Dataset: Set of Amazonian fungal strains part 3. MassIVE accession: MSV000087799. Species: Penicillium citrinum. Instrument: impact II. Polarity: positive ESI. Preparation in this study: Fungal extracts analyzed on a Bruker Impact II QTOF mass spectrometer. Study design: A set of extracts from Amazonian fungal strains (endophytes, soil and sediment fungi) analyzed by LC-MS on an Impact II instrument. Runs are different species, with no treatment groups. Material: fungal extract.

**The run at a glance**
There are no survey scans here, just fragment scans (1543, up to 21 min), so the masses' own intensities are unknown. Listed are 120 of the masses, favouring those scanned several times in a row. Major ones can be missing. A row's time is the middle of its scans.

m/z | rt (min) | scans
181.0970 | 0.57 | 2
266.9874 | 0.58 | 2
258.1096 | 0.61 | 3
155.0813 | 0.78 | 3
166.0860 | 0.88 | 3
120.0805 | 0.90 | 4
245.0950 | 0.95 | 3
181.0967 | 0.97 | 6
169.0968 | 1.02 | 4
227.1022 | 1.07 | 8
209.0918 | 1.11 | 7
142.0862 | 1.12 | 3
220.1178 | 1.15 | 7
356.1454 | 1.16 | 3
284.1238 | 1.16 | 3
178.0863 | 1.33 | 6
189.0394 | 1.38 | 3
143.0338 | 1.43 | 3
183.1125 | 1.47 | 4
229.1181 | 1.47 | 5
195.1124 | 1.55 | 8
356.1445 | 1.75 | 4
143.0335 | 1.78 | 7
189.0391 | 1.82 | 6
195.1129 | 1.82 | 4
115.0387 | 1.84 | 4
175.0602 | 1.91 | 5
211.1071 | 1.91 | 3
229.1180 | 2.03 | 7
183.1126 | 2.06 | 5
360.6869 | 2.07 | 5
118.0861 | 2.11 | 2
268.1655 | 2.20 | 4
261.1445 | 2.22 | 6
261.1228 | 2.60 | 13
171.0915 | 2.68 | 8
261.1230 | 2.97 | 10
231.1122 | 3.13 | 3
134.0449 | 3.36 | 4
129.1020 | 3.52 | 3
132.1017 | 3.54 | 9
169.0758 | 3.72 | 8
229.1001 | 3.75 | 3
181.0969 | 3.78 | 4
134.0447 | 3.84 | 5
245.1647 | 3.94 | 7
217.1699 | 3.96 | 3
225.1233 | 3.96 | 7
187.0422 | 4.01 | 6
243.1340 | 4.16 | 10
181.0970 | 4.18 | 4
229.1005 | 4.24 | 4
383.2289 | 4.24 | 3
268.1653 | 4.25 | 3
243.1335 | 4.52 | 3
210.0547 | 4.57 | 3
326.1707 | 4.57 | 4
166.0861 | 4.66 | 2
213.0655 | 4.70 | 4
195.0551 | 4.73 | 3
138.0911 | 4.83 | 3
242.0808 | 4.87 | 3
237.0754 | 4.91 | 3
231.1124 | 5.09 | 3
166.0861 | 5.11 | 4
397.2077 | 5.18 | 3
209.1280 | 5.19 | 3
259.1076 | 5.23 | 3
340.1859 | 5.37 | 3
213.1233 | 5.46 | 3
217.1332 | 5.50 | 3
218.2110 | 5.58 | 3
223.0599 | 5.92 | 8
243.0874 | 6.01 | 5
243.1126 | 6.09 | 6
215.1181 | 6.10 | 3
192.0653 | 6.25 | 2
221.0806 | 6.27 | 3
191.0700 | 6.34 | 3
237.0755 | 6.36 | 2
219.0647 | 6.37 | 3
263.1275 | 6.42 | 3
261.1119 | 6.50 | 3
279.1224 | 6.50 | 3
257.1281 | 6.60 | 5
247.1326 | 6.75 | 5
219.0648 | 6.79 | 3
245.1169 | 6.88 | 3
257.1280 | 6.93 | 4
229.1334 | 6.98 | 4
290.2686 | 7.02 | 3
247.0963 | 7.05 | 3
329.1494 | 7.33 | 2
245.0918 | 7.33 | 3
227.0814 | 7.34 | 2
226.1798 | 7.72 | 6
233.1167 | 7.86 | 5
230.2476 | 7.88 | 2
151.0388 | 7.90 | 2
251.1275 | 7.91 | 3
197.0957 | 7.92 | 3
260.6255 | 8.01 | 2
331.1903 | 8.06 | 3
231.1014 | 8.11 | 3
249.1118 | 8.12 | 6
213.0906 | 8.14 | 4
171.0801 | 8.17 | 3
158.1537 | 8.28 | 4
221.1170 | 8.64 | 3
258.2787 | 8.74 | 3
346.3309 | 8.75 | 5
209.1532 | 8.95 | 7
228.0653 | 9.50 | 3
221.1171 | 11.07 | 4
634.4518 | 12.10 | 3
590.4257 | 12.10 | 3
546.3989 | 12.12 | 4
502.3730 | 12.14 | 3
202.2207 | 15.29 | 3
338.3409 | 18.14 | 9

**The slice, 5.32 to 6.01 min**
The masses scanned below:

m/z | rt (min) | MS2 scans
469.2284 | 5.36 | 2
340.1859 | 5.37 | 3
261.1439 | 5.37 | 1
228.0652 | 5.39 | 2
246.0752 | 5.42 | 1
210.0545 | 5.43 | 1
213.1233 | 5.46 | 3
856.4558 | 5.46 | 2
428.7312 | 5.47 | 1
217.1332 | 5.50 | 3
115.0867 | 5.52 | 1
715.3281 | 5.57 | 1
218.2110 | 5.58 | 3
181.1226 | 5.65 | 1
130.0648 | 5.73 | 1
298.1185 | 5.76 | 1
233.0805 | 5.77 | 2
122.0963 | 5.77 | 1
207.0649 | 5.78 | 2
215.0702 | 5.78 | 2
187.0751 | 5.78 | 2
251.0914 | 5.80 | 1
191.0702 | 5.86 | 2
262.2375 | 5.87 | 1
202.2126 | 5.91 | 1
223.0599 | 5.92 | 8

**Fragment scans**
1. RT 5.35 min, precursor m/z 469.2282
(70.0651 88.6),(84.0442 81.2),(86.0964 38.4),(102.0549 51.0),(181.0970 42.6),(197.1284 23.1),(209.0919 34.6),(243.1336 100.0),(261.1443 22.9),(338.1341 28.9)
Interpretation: Likely formula C21H32N4O8 ([M+H]+, ion C21H33N4O8+). Estimated probability 0.85.
Assigned peaks:
  70.0651 = C4H8N+
  84.0442 = C4H6NO+
  86.0964 = C5H12N+
  102.0549 = C4H8NO2+
  181.0970 = C9H13N2O2+
  197.1284 = C10H17N2O2+
  209.0919 = C10H13N2O3+
  243.1336 = C11H19N2O4+
  261.1443 = C11H21N2O5+
  338.1341 = C15H20N3O6+

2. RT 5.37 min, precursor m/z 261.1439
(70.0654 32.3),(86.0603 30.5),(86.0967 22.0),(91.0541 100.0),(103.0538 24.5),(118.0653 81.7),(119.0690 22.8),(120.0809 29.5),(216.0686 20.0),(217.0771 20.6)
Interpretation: Best ion formula, uncertain: C11H21N2O5+. This spectrum alone may not be enough to confirm it. Estimated probability 0.56.
Assigned peaks:
  70.0654 = C4H8N+
  86.0603 = C4H8NO+
  86.0967 = C5H12N+
  91.0541 = C7H7+
  103.0538 = C8H7+
  118.0653 = C8H8N+
  120.0809 = C8H10N+

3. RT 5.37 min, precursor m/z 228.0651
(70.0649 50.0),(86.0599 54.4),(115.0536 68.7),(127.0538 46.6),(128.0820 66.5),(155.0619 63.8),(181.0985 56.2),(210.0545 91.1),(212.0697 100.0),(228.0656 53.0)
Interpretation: Best ion formula, uncertain: C13H10NO3+.

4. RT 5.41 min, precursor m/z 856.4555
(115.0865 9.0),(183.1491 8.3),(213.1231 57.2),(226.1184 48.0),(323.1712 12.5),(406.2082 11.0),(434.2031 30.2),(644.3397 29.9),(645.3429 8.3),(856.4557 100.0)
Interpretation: Small ions: 115.0865 C5H11N2O+. No formula scored well. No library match.

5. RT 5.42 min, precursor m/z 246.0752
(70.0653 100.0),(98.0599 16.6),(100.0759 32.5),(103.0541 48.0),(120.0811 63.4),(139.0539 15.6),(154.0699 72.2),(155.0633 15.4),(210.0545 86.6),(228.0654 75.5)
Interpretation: Likely formula C13H11NO4 ([M+H]+, ion C13H12NO4+).

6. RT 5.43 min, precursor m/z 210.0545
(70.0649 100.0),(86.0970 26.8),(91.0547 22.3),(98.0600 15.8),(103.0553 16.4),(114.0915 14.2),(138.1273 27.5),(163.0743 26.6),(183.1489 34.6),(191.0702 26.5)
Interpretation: Appears at about the same time as scan 5, and the two masses fit one molecule, C13H11NO4, as [M+H]+ there and [M+H-2H2O]+ here. So this ion is probably C13H8NO2+.

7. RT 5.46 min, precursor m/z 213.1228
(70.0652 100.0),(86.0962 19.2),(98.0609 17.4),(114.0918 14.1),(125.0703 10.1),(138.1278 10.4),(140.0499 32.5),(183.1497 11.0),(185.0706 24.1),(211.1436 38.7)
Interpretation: Likely formula C10H16N2O3 ([M+H]+, ion C10H17N2O3+). Estimated probability 0.76.
Assigned peaks:
  70.0652 = C4H8N+
  86.0962 = C5H12N+
  98.0609 = C5H8NO+
  114.0918 = C6H12NO+
  125.0703 = C6H9N2O+
  138.1278 = C9H16N+

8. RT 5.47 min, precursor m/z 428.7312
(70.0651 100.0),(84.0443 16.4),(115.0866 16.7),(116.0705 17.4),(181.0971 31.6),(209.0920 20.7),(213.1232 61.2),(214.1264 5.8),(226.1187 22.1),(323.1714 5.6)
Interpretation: Small ions: 116.0705 C5H10NO2+, 115.0866 C5H11N2O+, 84.0443 C4H6NO+, 70.0651 C4H8N+. Often a marker: 84.0443 (glutamate or glutamine fragment), 70.0651 (proline immonium); isomers are possible. No formula scored well. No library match.

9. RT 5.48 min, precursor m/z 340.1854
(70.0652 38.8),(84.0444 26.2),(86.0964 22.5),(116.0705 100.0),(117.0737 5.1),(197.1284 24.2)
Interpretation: [M+H]+ of C16H25N3O5; a weak lead is CCC(C)C(NC(=O)C1CCC(=O)N1)C(=O)N1CCCC1C(=O)O or something close to it. Estimated probability 0.60.
Assigned peaks:
  70.0652 = C4H8N+
  84.0444 = C4H6NO+
  86.0964 = C5H12N+
  116.0705 = C5H10NO2+
  197.1284 = C10H17N2O2+

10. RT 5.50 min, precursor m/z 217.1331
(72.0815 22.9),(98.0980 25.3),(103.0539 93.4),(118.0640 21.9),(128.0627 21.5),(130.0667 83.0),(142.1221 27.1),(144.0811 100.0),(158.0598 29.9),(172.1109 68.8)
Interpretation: Likely formula C13H16N2O ([M+H]+, ion C13H17N2O+). Estimated probability 0.86.
Possible structures for C13H16N2O [M+H]+ (probability):
  Oxantel, CN1CCCN=C1C=Cc1cccc(O)c1, p=26%
  3a,4,4-trimethyl-1,3-dihydroimidazo[1,2-a]indol-2-one, CC1(C)c2ccccc2N2CC(=O)NC21C, p=10%
  2-anilinocyclohexene-1-carboxamide, NC(=O)C1=C(Nc2ccccc2)CCCC1, p=4%
  something else, p=60%
Assigned peaks:
  72.0815 = C4H10N+
  103.0539 = C8H7+
  128.0627 = C10H8+•
  144.0811 = C10H10N+
  158.0598 = C10H8NO+

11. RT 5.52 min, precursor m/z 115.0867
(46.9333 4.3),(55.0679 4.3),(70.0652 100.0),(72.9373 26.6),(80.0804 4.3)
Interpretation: Likely formula C5H10N2O ([M+H]+, ion C5H11N2O+). Estimated probability 0.96. Likely class: Carboxylic acids and derivatives.
Assigned peaks:
  70.0652 = C4H8N+

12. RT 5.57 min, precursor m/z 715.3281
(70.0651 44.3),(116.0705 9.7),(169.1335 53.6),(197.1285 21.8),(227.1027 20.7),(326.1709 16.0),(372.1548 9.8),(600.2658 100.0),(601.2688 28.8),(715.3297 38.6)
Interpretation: Best ion formula, uncertain: C34H47N6O11+. Estimated probability 0.53.
Assigned peaks:
  70.0651 = C4H8N+
  116.0705 = C5H10NO2+
  169.1335 = C9H17N2O+
  197.1285 = C10H17N2O2+
  326.1709 = C15H24N3O5+
  372.1548 = C19H22N3O5+
  600.2658 = C29H38N5O9+
  715.3297 = precursor

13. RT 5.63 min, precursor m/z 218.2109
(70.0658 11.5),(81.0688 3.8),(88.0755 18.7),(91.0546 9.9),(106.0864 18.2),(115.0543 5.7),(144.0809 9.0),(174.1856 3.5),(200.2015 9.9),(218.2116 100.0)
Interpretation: The ion is C12H28NO2+. Estimated probability 1.00.
Assigned peaks:
  174.1856 = C10H24NO+
  200.2015 = C12H26NO+
  218.2116 = precursor

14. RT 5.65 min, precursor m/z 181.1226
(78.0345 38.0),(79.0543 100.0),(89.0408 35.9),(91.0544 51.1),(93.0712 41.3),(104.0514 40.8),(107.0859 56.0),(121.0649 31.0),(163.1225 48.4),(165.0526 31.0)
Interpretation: Small ions: 107.0859 C8H11+, 91.0544 C7H7+, 79.0543 C6H7+. Often a marker: 91.0544 (benzyl or tropylium); isomers are possible. No formula scored well. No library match.

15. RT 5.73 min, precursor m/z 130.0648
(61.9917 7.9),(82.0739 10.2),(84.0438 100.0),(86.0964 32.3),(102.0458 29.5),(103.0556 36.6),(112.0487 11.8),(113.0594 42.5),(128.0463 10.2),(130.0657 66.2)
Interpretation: Best ion formula, uncertain: C9H8N+. Some main peaks are unassigned, so the spectrum may be mixed.

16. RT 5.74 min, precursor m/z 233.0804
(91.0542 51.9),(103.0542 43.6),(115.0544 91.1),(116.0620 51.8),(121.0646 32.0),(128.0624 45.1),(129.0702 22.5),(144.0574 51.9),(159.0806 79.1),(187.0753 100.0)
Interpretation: Likely formula C13H12O4 ([M+H]+, ion C13H13O4+). Estimated probability 0.84.
Assigned peaks:
  91.0542 = C7H7+
  103.0542 = C8H7+
  115.0544 = C9H7+
  116.0620 = C9H8+•
  121.0646 = C8H9O+
  128.0624 = C10H8+•
  129.0702 = C10H9+
  144.0574 = C10H8O+•
  159.0806 = C11H11O+
  187.0753 = C12H11O2+

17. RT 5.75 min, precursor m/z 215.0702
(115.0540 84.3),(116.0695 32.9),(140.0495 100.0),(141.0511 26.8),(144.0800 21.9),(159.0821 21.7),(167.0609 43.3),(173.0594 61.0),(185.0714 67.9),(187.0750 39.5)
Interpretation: Precursor loses CO to 187.0750, C2H2O to 173.0594. Small ions: 115.0540 C9H7+. No formula scored well. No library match.

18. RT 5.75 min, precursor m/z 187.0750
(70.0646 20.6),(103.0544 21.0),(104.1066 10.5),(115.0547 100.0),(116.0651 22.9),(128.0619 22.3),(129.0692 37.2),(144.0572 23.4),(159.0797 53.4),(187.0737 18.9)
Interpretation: Precursor loses CO to 159.0797. Small ions: 129.0692 C10H9+, 115.0547 C9H7+, 103.0544 C8H7+, 70.0646 C4H8N+. Often a marker: 70.0646 (proline immonium); isomers are possible. No formula scored well. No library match.

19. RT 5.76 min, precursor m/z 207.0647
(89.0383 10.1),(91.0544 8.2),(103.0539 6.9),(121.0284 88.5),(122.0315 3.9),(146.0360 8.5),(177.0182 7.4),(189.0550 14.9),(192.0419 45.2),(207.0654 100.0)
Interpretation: The ion is C11H11O4+. Estimated probability 1.00.
Assigned peaks:
  89.0383 = C7H5+
  91.0544 = C7H7+
  103.0539 = C8H7+
  121.0284 = C7H5O2+
  177.0182 = C9H5O4+
  189.0550 = C11H9O3+
  192.0419 = C10H8O4+•
  207.0654 = precursor

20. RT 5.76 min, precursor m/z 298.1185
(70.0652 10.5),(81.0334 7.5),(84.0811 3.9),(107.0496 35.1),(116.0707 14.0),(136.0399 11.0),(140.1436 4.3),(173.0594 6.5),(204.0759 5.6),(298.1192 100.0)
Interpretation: Small ions: 116.0707 C5H10NO2+, 107.0496 C7H7O+, 84.0811 C5H10N+, 70.0652 C4H8N+. Often a marker: 70.0652 (proline immonium); isomers are possible. Formula candidates: C16H16N3O3+ 0.44. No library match.

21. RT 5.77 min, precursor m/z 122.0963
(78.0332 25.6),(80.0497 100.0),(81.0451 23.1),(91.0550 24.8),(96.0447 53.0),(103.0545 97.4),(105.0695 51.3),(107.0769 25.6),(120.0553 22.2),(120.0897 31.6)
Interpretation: Likely formula C8H11N ([M+H]+, ion C8H12N+). Some main peaks are unassigned, so the spectrum may be mixed.

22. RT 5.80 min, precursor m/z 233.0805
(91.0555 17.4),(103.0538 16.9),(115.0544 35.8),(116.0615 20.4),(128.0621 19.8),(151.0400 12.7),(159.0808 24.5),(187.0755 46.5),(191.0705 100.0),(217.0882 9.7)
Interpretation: Likely formula C13H12O4 ([M+H]+, ion C13H13O4+). Estimated probability 0.92.
Assigned peaks:
  103.0538 = C8H7+
  115.0544 = C9H7+
  116.0615 = C9H8+•
  128.0621 = C10H8+•
  151.0400 = C8H7O3+
  159.0808 = C11H11O+
  187.0755 = C12H11O2+
  191.0705 = C11H11O3+

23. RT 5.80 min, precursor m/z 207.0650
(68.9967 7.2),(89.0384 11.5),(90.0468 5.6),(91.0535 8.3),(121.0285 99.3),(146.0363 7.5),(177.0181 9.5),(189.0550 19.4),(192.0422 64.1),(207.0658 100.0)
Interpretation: Likely formula C11H10O4 ([M+H]+, ion C11H11O4+). Estimated probability 0.95.
Assigned peaks:
  68.9967 = C3HO2+
  89.0384 = C7H5+
  91.0535 = C7H7+
  121.0285 = C7H5O2+
  177.0181 = C9H5O4+
  189.0550 = C11H9O3+
  192.0422 = C10H8O4+•
  207.0658 = precursor

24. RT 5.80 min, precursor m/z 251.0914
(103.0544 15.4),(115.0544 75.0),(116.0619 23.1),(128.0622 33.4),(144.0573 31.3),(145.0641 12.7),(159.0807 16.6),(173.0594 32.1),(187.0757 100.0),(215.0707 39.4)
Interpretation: The ion is C13H15O5+. Estimated probability 0.93.
Assigned peaks:
  103.0544 = C8H7+
  115.0544 = C9H7+
  116.0619 = C9H8+•
  128.0622 = C10H8+•
  144.0573 = C10H8O+•
  145.0641 = C10H9O+
  159.0807 = C11H11O+
  173.0594 = C11H9O2+
  187.0757 = C12H11O2+
  215.0707 = C13H11O3+

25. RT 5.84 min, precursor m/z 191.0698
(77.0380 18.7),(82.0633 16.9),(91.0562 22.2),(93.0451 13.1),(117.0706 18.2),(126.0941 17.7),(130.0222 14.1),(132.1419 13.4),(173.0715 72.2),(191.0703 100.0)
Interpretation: Likely formula C11H10O3 ([M+H]+, ion C11H11O3+). Some main peaks are unassigned, so the spectrum may be mixed.

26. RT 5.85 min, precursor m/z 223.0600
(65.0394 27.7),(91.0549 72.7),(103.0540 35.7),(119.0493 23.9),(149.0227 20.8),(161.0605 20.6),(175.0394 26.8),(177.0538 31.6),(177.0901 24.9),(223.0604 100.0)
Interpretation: Ion C11H11O5+; neutral C11H10O5, RDBE 7; structure open.
Assigned peaks:
  65.0394 = C5H5+
  91.0549 = C7H7+
  103.0540 = C8H7+
  119.0493 = C8H7O+
  149.0227 = C8H5O3+
  161.0605 = C10H9O2+
  175.0394 = C10H7O3+
  177.0538 = C10H9O3+
  223.0604 = precursor

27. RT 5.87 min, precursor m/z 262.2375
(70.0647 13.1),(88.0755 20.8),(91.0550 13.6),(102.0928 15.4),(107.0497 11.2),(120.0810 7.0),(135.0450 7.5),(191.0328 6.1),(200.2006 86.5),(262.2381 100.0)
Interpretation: Likely formula C14H31NO3 ([M+H]+, ion C14H32NO3+). Estimated probability 0.79.
Possible structures for C14H31NO3 [M+H]+ (probability):
  2-[2-(2-hydroxyethoxy)ethyl-octylamino]ethanol, CCCCCCCCN(CCO)CCOCCO, p=14%
  something else, p=86%
Assigned peaks:
  70.0647 = C4H8N+
  88.0755 = C4H10NO+
  91.0550 = C7H7+
  200.2006 = C12H26NO+
  262.2381 = precursor

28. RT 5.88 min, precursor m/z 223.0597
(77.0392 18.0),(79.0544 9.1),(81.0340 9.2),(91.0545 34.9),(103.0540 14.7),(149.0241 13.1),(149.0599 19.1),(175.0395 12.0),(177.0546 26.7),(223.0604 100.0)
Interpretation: Formula only (level 4): C11H10O5, [M+H]+.
Assigned peaks:
  77.0392 = C6H5+
  79.0544 = C6H7+
  81.0340 = C5H5O+
  91.0545 = C7H7+
  103.0540 = C8H7+
  149.0241 = C8H5O3+
  149.0599 = C9H9O2+
  175.0395 = C10H7O3+
  177.0546 = C10H9O3+
  223.0604 = precursor

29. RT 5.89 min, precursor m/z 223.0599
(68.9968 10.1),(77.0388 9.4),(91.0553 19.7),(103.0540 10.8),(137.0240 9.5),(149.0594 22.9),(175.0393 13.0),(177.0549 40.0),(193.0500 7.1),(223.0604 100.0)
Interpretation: Likely formula C11H10O5 ([M+H]+, ion C11H11O5+). Estimated probability 0.93.
Assigned peaks:
  68.9968 = C3HO2+
  77.0388 = C6H5+
  103.0540 = C8H7+
  137.0240 = C7H5O3+
  149.0594 = C9H9O2+
  175.0393 = C10H7O3+
  177.0549 = C10H9O3+
  193.0500 = C10H9O4+
  223.0604 = precursor

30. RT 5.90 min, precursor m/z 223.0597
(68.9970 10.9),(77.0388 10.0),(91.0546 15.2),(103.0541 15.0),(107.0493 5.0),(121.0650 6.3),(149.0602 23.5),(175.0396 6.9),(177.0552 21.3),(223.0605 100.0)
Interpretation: Likely formula C11H10O5 ([M+H]+, ion C11H11O5+). Estimated probability 0.95.
Assigned peaks:
  68.9970 = C3HO2+
  77.0388 = C6H5+
  91.0546 = C7H7+
  103.0541 = C8H7+
  107.0493 = C7H7O+
  121.0650 = C8H9O+
  149.0602 = C9H9O2+
  175.0396 = C10H7O3+
  177.0552 = C10H9O3+
  223.0605 = precursor

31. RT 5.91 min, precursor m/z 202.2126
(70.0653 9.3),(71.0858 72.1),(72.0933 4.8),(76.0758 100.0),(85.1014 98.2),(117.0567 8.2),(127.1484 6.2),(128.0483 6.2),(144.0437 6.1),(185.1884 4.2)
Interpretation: No formula scored well. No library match.

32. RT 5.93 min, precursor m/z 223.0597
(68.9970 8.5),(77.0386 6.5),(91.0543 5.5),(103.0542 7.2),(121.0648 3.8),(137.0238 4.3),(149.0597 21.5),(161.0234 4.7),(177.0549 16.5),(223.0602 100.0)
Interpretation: Likely formula C11H10O5 ([M+H]+, ion C11H11O5+). Estimated probability 0.95.
Assigned peaks:
  68.9970 = C3HO2+
  77.0386 = C6H5+
  91.0543 = C7H7+
  103.0542 = C8H7+
  121.0648 = C8H9O+
  137.0238 = C7H5O3+
  149.0597 = C9H9O2+
  161.0234 = C9H5O3+
  177.0549 = C10H9O3+
  223.0602 = precursor

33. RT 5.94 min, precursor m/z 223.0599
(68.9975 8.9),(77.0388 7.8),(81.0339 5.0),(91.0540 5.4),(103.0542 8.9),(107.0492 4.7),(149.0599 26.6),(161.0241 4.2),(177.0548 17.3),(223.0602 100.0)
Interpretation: Likely formula C11H10O5 ([M+H]+, ion C11H11O5+). Estimated probability 0.95.
Assigned peaks:
  68.9975 = C3HO2+
  77.0388 = C6H5+
  81.0339 = C5H5O+
  91.0540 = C7H7+
  103.0542 = C8H7+
  107.0492 = C7H7O+
  149.0599 = C9H9O2+
  161.0241 = C9H5O3+
  177.0548 = C10H9O3+
  223.0602 = precursor

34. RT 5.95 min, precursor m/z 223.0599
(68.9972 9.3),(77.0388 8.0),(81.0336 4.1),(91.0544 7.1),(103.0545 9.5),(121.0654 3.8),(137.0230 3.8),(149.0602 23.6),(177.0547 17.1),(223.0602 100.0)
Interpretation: Likely formula C11H10O5 ([M+H]+, ion C11H11O5+). Estimated probability 0.95.
Assigned peaks:
  68.9972 = C3HO2+
  77.0388 = C6H5+
  81.0336 = C5H5O+
  91.0544 = C7H7+
  103.0545 = C8H7+
  121.0654 = C8H9O+
  137.0230 = C7H5O3+
  149.0602 = C9H9O2+
  177.0547 = C10H9O3+
  223.0602 = precursor

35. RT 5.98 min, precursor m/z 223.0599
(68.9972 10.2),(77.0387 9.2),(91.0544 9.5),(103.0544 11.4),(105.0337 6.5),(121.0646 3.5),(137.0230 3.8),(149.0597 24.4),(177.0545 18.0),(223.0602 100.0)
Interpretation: Likely formula C11H10O5 ([M+H]+, ion C11H11O5+). Estimated probability 0.95.
Assigned peaks:
  68.9972 = C3HO2+
  77.0387 = C6H5+
  91.0544 = C7H7+
  103.0544 = C8H7+
  105.0337 = C7H5O+
  121.0646 = C8H9O+
  137.0230 = C7H5O3+
  149.0597 = C9H9O2+
  177.0545 = C10H9O3+
  223.0602 = precursor

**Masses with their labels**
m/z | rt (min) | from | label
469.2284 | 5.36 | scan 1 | probably C21H32N4O8 [M+H]+
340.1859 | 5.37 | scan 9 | tentatively CCC(C)C(NC(=O)C1CCC(=O)N1)C(=O)N1CCCC1C(=O)O or an isomer, C16H25N3O5 [M+H]+
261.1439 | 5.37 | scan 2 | tentatively C11H21N2O5+
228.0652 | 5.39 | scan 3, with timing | probably [M+H-H2O]+ of the molecule that gives 246.0752 (C13H11NO4)
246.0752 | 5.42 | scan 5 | probably C13H11NO4 [M+H]+
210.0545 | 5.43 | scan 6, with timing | probably [M+H-2H2O]+ of the molecule that gives 246.0752 (C13H11NO4)
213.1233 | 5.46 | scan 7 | probably C10H16N2O3 [M+H]+
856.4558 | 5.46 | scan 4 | unknown
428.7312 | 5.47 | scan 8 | unknown
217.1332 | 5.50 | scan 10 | probably C13H16N2O [M+H]+
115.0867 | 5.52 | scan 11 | probably C5H10N2O [M+H]+
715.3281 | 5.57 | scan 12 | tentatively C34H47N6O11+
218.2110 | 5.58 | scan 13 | C12H28NO2+
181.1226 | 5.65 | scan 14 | unknown
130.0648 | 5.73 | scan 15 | tentatively C9H8N+ (the spectrum may be mixed)
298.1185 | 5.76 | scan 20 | unknown
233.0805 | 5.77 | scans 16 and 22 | probably C13H12O4 [M+H]+
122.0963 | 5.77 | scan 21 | probably C8H11N [M+H]+ (the spectrum may be mixed)
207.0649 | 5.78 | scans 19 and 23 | probably C11H10O4 [M+H]+
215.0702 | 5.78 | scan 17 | unknown
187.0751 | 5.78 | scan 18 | unknown
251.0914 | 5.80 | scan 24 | C13H15O5+
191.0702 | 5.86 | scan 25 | probably C11H10O3 [M+H]+ (the spectrum may be mixed)
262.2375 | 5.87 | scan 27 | probably C14H31NO3 [M+H]+
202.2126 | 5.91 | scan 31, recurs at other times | unknown (perhaps background, or a peak's tail)
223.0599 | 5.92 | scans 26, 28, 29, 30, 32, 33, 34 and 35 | probably C11H10O5 [M+H]+

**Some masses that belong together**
- At 5.42 min, 3 masses probably come from one molecule, C13H11NO4: 246.0752 [M+H]+, 228.0652 [M+H-H2O]+ and 210.0545 [M+H-2H2O]+.